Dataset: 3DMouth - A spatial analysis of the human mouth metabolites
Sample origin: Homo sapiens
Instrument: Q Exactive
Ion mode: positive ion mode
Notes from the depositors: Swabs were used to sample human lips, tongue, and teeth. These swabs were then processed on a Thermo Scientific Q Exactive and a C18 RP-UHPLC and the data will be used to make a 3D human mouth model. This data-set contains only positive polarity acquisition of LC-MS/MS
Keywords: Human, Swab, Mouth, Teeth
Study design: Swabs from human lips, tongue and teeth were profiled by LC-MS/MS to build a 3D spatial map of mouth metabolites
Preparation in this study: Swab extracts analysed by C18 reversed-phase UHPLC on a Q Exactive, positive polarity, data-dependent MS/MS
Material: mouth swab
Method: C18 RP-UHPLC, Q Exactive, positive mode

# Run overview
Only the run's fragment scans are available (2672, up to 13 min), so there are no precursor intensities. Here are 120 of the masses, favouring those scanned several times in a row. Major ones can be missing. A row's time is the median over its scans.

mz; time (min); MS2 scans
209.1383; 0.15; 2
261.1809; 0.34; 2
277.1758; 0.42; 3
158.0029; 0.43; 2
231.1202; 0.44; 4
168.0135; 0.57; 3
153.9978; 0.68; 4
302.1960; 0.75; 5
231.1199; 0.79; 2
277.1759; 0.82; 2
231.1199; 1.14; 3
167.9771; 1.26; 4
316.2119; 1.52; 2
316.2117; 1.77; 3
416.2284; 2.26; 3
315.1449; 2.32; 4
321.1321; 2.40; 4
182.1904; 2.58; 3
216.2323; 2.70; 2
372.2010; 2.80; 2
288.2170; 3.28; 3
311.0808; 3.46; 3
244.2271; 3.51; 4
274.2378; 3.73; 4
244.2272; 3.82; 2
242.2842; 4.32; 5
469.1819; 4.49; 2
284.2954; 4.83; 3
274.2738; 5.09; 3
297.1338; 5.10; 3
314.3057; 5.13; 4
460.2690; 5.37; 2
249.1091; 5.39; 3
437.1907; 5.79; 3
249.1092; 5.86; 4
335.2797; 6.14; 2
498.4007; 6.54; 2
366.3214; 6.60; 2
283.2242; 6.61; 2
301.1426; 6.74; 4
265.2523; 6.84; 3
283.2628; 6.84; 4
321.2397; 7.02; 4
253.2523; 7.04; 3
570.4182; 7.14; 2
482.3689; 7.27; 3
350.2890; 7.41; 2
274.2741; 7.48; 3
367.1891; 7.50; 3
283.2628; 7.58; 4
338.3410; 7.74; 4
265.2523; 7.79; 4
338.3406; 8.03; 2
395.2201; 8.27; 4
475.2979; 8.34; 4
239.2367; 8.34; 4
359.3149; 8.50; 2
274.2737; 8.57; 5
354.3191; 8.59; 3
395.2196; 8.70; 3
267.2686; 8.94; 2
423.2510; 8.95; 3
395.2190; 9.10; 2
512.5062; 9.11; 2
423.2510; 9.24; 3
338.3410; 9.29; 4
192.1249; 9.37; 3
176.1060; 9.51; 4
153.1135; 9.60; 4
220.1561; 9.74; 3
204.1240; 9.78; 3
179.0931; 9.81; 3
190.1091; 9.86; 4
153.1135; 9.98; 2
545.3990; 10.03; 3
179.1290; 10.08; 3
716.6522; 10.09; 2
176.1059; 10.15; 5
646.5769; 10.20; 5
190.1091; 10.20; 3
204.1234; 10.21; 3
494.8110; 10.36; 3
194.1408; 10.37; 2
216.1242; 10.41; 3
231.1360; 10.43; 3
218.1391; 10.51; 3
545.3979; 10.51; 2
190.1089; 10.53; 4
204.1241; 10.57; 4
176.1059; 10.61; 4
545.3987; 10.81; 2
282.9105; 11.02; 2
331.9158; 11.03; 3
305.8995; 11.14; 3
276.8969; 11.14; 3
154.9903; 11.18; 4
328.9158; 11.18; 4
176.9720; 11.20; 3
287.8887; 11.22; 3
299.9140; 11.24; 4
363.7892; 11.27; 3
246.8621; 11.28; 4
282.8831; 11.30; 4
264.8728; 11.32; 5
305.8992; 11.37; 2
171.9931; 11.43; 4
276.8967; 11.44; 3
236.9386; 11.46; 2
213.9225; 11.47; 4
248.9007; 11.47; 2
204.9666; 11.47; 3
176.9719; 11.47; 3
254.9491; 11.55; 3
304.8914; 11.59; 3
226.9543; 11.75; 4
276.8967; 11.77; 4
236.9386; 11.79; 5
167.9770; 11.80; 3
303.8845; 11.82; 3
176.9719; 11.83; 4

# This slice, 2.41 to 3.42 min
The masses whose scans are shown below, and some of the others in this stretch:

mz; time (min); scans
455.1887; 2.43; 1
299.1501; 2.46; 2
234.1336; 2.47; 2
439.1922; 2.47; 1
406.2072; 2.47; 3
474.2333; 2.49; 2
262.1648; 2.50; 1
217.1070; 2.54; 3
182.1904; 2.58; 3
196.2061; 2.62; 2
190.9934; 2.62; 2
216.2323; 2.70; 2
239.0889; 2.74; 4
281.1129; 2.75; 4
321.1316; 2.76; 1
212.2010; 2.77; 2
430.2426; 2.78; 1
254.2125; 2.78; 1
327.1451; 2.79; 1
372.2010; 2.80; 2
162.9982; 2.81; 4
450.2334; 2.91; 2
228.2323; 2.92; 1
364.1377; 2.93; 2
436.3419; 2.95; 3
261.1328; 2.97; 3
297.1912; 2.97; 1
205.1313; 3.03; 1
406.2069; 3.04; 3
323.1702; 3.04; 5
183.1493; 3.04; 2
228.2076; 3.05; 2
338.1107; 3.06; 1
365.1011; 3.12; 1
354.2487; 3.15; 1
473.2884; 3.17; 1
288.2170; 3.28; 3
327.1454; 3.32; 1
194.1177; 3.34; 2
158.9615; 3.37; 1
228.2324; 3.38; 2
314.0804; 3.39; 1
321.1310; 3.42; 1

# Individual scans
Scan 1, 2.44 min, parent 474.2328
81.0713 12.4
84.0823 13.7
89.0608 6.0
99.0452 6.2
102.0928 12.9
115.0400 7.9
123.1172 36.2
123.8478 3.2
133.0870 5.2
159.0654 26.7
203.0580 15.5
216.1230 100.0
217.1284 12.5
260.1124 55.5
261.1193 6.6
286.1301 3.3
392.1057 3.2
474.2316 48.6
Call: Low-mass fragments fit 133.0870 C6H13O3+, 123.1172 C9H15+, 115.0400 C5H7O3+, 99.0452 C5H7O2+, 89.0608 C4H9O2+. No formula scored well. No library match.

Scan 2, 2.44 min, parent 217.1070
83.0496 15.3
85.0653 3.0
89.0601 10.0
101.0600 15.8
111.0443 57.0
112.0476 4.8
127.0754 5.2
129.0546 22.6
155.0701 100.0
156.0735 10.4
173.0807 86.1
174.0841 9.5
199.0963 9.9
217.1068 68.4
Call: Best ion formula, uncertain: C10H17O5+. A better scan would help confirm this.
Annotated peaks: 217.1068 precursor | 173.0807 C8H13O4+ (loss of C2H4O) | 129.0546 C6H9O3+ (loss of C4H8O2) | 127.0754 C7H11O2+ (loss of C3H6O3) | 111.0443 C6H7O2+ (loss of C4H10O3) | 101.0600 C5H9O2+ (loss of C5H8O3) | 89.0601 C4H9O2+ (loss of C6H8O3) | 83.0496 C5H7O+ (loss of C5H10O4)

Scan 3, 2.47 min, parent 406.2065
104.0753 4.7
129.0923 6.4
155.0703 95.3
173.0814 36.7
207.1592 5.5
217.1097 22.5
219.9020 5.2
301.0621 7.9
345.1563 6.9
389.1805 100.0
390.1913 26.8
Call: Composition C18H32NO9+; not identified further.
Annotated peaks: 390.1913 C18H30O9+• | 345.1563 C16H25O8+ (loss of C2H7NO) | 207.1592 C10H23O4+ (loss of C8H9NO5) | 173.0814 C8H13O4+ | 129.0923 C7H13O2+

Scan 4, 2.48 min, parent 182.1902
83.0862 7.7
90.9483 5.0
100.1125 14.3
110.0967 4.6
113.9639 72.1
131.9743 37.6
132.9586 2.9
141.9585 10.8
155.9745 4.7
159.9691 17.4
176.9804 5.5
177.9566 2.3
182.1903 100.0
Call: Composition C12H24N+; not identified further. Some main peaks are unassigned, so the spectrum may be mixed.

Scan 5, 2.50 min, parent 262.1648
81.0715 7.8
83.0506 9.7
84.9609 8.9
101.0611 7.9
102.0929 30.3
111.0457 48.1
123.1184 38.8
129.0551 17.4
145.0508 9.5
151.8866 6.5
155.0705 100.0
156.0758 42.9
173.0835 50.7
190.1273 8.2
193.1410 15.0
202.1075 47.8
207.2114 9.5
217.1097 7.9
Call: Best ion formula, uncertain: C12H24NO5+. A better scan would help confirm this. Some main peaks are unassigned, so the spectrum may be mixed.

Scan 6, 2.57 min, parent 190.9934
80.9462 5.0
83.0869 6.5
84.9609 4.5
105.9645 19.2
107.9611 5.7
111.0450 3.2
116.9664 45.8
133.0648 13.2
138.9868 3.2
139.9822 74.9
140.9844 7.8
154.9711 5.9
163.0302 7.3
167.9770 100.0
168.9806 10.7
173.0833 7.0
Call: Likely inorganic or metal-containing ion.

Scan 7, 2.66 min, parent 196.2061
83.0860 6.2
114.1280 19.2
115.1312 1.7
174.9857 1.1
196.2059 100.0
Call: [M+H]+ of C13H25N, probably N,N-Dicyclohexylmethylamine, CN(C1CCCCC1)C1CCCCC1.
Candidates for C13H25N [M+H]+, with the chance of each: N,N-Dicyclohexylmethylamine, CN(C1CCCCC1)C1CCCCC1 (0.88) | N-hept-6-enylcyclohexanamine, C=CCCCCCNC1CCCCC1 (0.05) | none of these (0.07)
Annotated peaks: 196.2059 precursor | 114.1280 C7H16N+ (piece *N(C)C1CCCCC1) | 83.0860 C6H11+ (piece *C1CCCCC1)

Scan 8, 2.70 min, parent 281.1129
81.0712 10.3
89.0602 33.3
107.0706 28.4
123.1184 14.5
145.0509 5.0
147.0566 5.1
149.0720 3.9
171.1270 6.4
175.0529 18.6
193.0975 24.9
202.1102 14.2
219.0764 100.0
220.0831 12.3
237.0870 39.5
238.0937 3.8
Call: Low-mass fragments fit 107.0706 C4H11O3+, 89.0602 C4H9O2+. Often a marker: 89.0602 (polyethylene glycol unit); isomers are possible. No formula scored well. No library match.

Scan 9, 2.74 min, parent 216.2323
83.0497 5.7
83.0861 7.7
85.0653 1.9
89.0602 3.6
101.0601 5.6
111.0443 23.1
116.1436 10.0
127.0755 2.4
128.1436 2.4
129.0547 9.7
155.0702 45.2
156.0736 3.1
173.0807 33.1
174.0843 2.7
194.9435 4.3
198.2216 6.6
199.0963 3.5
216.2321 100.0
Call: Neutral losses: H2O to 198.2216. Low-mass fragments fit 128.1436 C8H18N+, 116.1436 C7H18N+. No formula scored well. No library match.

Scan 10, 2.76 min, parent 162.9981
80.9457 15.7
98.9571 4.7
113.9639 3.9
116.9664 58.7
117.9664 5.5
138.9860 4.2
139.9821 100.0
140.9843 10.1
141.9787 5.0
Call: Likely inorganic or metal-containing ion.

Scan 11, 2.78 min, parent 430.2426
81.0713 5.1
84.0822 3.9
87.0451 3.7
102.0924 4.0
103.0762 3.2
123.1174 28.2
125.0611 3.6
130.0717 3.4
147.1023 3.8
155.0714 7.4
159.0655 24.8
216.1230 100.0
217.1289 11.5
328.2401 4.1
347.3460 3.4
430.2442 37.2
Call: Composition C21H36NO8+; not identified further.

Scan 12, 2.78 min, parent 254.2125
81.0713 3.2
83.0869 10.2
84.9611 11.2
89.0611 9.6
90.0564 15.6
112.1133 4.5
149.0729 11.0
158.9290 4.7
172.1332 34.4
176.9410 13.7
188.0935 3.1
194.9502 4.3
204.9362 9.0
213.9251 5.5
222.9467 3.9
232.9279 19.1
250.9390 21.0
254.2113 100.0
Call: Best ion formula, uncertain: C15H28NO2+.

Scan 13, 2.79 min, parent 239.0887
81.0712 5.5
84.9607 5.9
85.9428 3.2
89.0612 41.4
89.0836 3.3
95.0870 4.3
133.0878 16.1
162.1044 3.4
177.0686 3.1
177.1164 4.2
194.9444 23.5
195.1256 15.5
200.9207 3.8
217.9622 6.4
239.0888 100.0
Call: Composition C10H16NaO5+; not identified further. Another ion of the same compound would help confirm this.

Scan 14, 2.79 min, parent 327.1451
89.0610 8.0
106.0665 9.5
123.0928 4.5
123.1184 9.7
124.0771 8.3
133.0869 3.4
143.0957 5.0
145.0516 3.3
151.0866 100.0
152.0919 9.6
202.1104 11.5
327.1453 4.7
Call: Best ion formula, uncertain: C16H23O7+. Another ion of the same compound would help confirm this. Some main peaks are unassigned, so the spectrum may be mixed.

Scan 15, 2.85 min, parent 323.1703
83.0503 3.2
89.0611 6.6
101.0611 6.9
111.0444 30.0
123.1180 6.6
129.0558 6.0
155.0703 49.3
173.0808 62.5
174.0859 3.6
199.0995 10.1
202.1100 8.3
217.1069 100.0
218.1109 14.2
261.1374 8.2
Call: Composition C14H27O8+; not identified further.
Annotated peaks: 173.0808 C8H13O4+ (loss of C6H14O4) | 129.0558 C6H9O3+ (loss of C8H18O5) | 123.1180 C9H15+ | 111.0444 C6H7O2+ | 101.0611 C5H9O2+ | 89.0611 C4H9O2+

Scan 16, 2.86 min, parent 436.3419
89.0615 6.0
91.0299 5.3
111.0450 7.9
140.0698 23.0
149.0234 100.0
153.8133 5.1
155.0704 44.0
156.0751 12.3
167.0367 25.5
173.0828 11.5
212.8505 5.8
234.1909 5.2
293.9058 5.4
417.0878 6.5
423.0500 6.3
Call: C26H46NO4+; most likely C26H42O4 as [M+NH4]+. No structure assigned. A better scan would help confirm this.
Candidates for C26H42O4 [M+NH4]+, with the chance of each: Dinonyl phthalate, CCCCCCCCCOC(=O)c1ccccc1C(=O)OCCCCCCCCC (0.07) | dinonan-2-yl benzene-1,3-dicarboxylate, CCCCCCCC(C)OC(=O)c1cccc(C(=O)OC(C)CCCCCCC)c1 (0.03) | none of these (0.90)
Annotated peaks: 149.0234 C8H5O3+ | 111.0450 C6H7O2+

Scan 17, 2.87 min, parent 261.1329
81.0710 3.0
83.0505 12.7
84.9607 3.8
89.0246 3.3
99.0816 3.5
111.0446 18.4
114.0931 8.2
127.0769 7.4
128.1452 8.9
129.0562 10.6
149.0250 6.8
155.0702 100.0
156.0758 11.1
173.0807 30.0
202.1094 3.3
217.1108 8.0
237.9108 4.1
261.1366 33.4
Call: Likely magnesium adduct ion: MgC12H19N3O2+.

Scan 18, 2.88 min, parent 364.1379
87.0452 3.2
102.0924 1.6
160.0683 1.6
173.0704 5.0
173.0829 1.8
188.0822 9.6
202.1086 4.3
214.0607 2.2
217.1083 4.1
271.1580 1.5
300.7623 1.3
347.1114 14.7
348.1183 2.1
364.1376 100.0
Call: Neutral losses: NH3 to 347.1114. Low-mass fragments fit 102.0924 C5H12NO+, 87.0452 C4H7O2+. No formula scored well. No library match.

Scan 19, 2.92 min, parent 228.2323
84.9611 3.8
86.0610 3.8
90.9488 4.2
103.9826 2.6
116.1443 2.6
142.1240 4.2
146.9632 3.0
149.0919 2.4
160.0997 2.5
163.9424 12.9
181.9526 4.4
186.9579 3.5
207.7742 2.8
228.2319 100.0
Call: Composition C14H30NO+; not identified further. A better scan would help confirm this.

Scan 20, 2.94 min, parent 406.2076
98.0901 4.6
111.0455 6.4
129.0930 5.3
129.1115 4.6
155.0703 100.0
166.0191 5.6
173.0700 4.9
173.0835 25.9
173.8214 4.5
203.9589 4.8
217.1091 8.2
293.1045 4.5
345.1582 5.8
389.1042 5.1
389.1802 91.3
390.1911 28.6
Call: Neutral losses: NH3 to 389.1802. No formula scored well. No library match.

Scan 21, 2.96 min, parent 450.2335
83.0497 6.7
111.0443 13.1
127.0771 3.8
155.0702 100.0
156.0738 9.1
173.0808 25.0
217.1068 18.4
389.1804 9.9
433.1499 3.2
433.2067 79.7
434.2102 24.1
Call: Best ion formula, uncertain: C20H36NO10+. Another ion of the same compound would help confirm this.
Annotated peaks: 173.0808 C8H13O4+ | 111.0443 C6H7O2+ | 83.0497 C5H7O+

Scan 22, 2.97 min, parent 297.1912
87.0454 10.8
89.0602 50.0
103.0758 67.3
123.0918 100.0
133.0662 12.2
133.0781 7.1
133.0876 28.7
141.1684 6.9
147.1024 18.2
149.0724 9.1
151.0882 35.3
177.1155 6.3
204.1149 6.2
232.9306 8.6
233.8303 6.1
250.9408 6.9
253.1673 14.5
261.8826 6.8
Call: Best ion formula, uncertain: C13H29O7+. A better scan would help confirm this. Some main peaks are unassigned, so the spectrum may be mixed.

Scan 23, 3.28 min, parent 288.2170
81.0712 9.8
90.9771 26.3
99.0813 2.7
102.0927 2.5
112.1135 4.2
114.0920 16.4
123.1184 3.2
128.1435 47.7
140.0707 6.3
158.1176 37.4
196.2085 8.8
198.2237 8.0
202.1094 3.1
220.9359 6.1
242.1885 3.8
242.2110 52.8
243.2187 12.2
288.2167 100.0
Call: Composition C15H30NO4+; not identified further. A better scan would help confirm this.
Annotated peaks: 288.2167 precursor | 158.1176 C8H16NO2+ (loss of C7H14O2) | 140.0707 C7H10NO2+ | 128.1435 C8H18N+ (loss of C7H12O4) | 123.1184 C9H15+ (loss of C6H15NO4) | 114.0920 C6H12NO+ (loss of C9H18O3) | 112.1135 C7H14N+ (loss of C8H16O4) | 102.0927 C5H12NO+ (loss of C10H18O3) | 99.0813 C6H11O+ (loss of C9H19NO3) | 81.0712 C6H9+

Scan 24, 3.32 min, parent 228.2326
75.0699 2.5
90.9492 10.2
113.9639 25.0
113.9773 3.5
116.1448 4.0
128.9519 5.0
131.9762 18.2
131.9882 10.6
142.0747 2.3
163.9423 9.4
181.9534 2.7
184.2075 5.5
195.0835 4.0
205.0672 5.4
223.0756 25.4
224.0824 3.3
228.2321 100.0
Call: Composition C14H30NO+; not identified further. A better scan would help confirm this.

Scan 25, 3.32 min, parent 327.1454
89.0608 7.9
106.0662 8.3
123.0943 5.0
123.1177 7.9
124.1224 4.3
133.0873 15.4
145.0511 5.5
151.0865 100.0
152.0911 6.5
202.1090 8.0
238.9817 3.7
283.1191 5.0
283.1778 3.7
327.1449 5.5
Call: Best ion formula, uncertain: C16H23O7+. Another ion of the same compound would help confirm this. Some main peaks are unassigned, so the spectrum may be mixed.

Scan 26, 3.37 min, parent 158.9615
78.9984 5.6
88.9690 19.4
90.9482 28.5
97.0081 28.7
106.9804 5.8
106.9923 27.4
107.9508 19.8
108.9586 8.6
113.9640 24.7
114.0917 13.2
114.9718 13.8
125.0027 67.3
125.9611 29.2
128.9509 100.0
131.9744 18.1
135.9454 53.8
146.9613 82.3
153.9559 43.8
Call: Likely salt cluster ion.

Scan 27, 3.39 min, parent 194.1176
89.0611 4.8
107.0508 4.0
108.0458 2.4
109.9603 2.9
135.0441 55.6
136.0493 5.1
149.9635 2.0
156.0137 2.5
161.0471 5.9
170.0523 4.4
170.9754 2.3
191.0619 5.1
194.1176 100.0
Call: Best ion formula, uncertain: C11H16NO2+. A better scan would help confirm this.
Annotated peaks: 194.1176 precursor | 135.0441 C8H7O2+ (loss of C3H9N) | 108.0458 C6H6NO+ (loss of C5H10O)

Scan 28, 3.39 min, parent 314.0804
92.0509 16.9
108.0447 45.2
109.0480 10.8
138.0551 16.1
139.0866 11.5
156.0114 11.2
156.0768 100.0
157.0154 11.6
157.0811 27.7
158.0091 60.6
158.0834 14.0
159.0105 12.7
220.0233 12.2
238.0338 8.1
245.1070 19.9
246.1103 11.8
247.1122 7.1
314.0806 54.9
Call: Low-mass fragments fit 156.0768 C6H10N3O2+. No formula scored well. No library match.

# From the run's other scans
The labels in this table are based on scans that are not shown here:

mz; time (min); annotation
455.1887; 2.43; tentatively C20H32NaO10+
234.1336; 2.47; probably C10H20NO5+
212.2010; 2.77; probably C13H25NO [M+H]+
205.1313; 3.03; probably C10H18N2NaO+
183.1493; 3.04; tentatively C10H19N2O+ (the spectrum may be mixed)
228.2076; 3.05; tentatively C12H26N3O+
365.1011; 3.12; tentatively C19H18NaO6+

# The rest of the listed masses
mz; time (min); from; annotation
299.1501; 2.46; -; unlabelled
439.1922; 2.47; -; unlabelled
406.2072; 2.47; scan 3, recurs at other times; C18H32NO9+ (perhaps background, or a peak's tail)
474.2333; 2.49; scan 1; unlabelled
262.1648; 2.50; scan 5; tentatively C12H24NO5+ (the spectrum may be mixed)
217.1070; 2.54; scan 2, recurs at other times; tentatively C10H17O5+ (perhaps background, or a peak's tail)
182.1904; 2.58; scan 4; probably C12H24N+ (the spectrum may be mixed)
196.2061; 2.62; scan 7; likely N,N-Dicyclohexylmethylamine, C13H25N [M+H]+, usually a lab contaminant
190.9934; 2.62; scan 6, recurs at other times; probably an inorganic or metal-containing ion (perhaps background, or a peak's tail)
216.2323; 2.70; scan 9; unlabelled
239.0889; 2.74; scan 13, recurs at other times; probably C10H16NaO5+ (perhaps background, or a peak's tail)
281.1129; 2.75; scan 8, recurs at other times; unlabelled (perhaps background, or a peak's tail)
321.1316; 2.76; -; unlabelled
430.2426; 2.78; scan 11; probably C21H36NO8+
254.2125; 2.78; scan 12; tentatively C15H28NO2+
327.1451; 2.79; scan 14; tentatively C16H23O7+ (the spectrum may be mixed)
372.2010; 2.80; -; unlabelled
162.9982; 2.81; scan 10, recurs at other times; probably an inorganic or metal-containing ion (perhaps background, or a peak's tail)
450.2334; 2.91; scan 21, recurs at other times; tentatively C20H36NO10+ (perhaps background, or a peak's tail)
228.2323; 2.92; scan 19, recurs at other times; probably C14H30NO+ (perhaps background, or a peak's tail)
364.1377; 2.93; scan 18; unlabelled
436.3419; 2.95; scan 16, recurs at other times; probably C26H42O4 [M+NH4]+ (perhaps background, or a peak's tail)
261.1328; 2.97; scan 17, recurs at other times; probably a magnesium adduct ion (perhaps background, or a peak's tail)
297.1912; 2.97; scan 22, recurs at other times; tentatively C13H29O7+ (the spectrum may be mixed) (perhaps background, or a peak's tail)
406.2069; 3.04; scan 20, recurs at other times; unlabelled (perhaps background, or a peak's tail)
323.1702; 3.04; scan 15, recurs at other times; C14H27O8+ (perhaps background, or a peak's tail)
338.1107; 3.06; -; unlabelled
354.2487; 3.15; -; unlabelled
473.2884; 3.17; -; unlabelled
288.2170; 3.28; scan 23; probably C15H30NO4+
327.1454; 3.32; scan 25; tentatively C16H23O7+ (the spectrum may be mixed)
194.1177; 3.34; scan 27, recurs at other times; tentatively C11H16NO2+ (perhaps background, or a peak's tail)
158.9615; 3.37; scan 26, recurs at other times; probably a salt cluster ion (perhaps background, or a peak's tail)
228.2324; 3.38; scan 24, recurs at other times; probably C14H30NO+ (perhaps background, or a peak's tail)
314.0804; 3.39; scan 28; unlabelled
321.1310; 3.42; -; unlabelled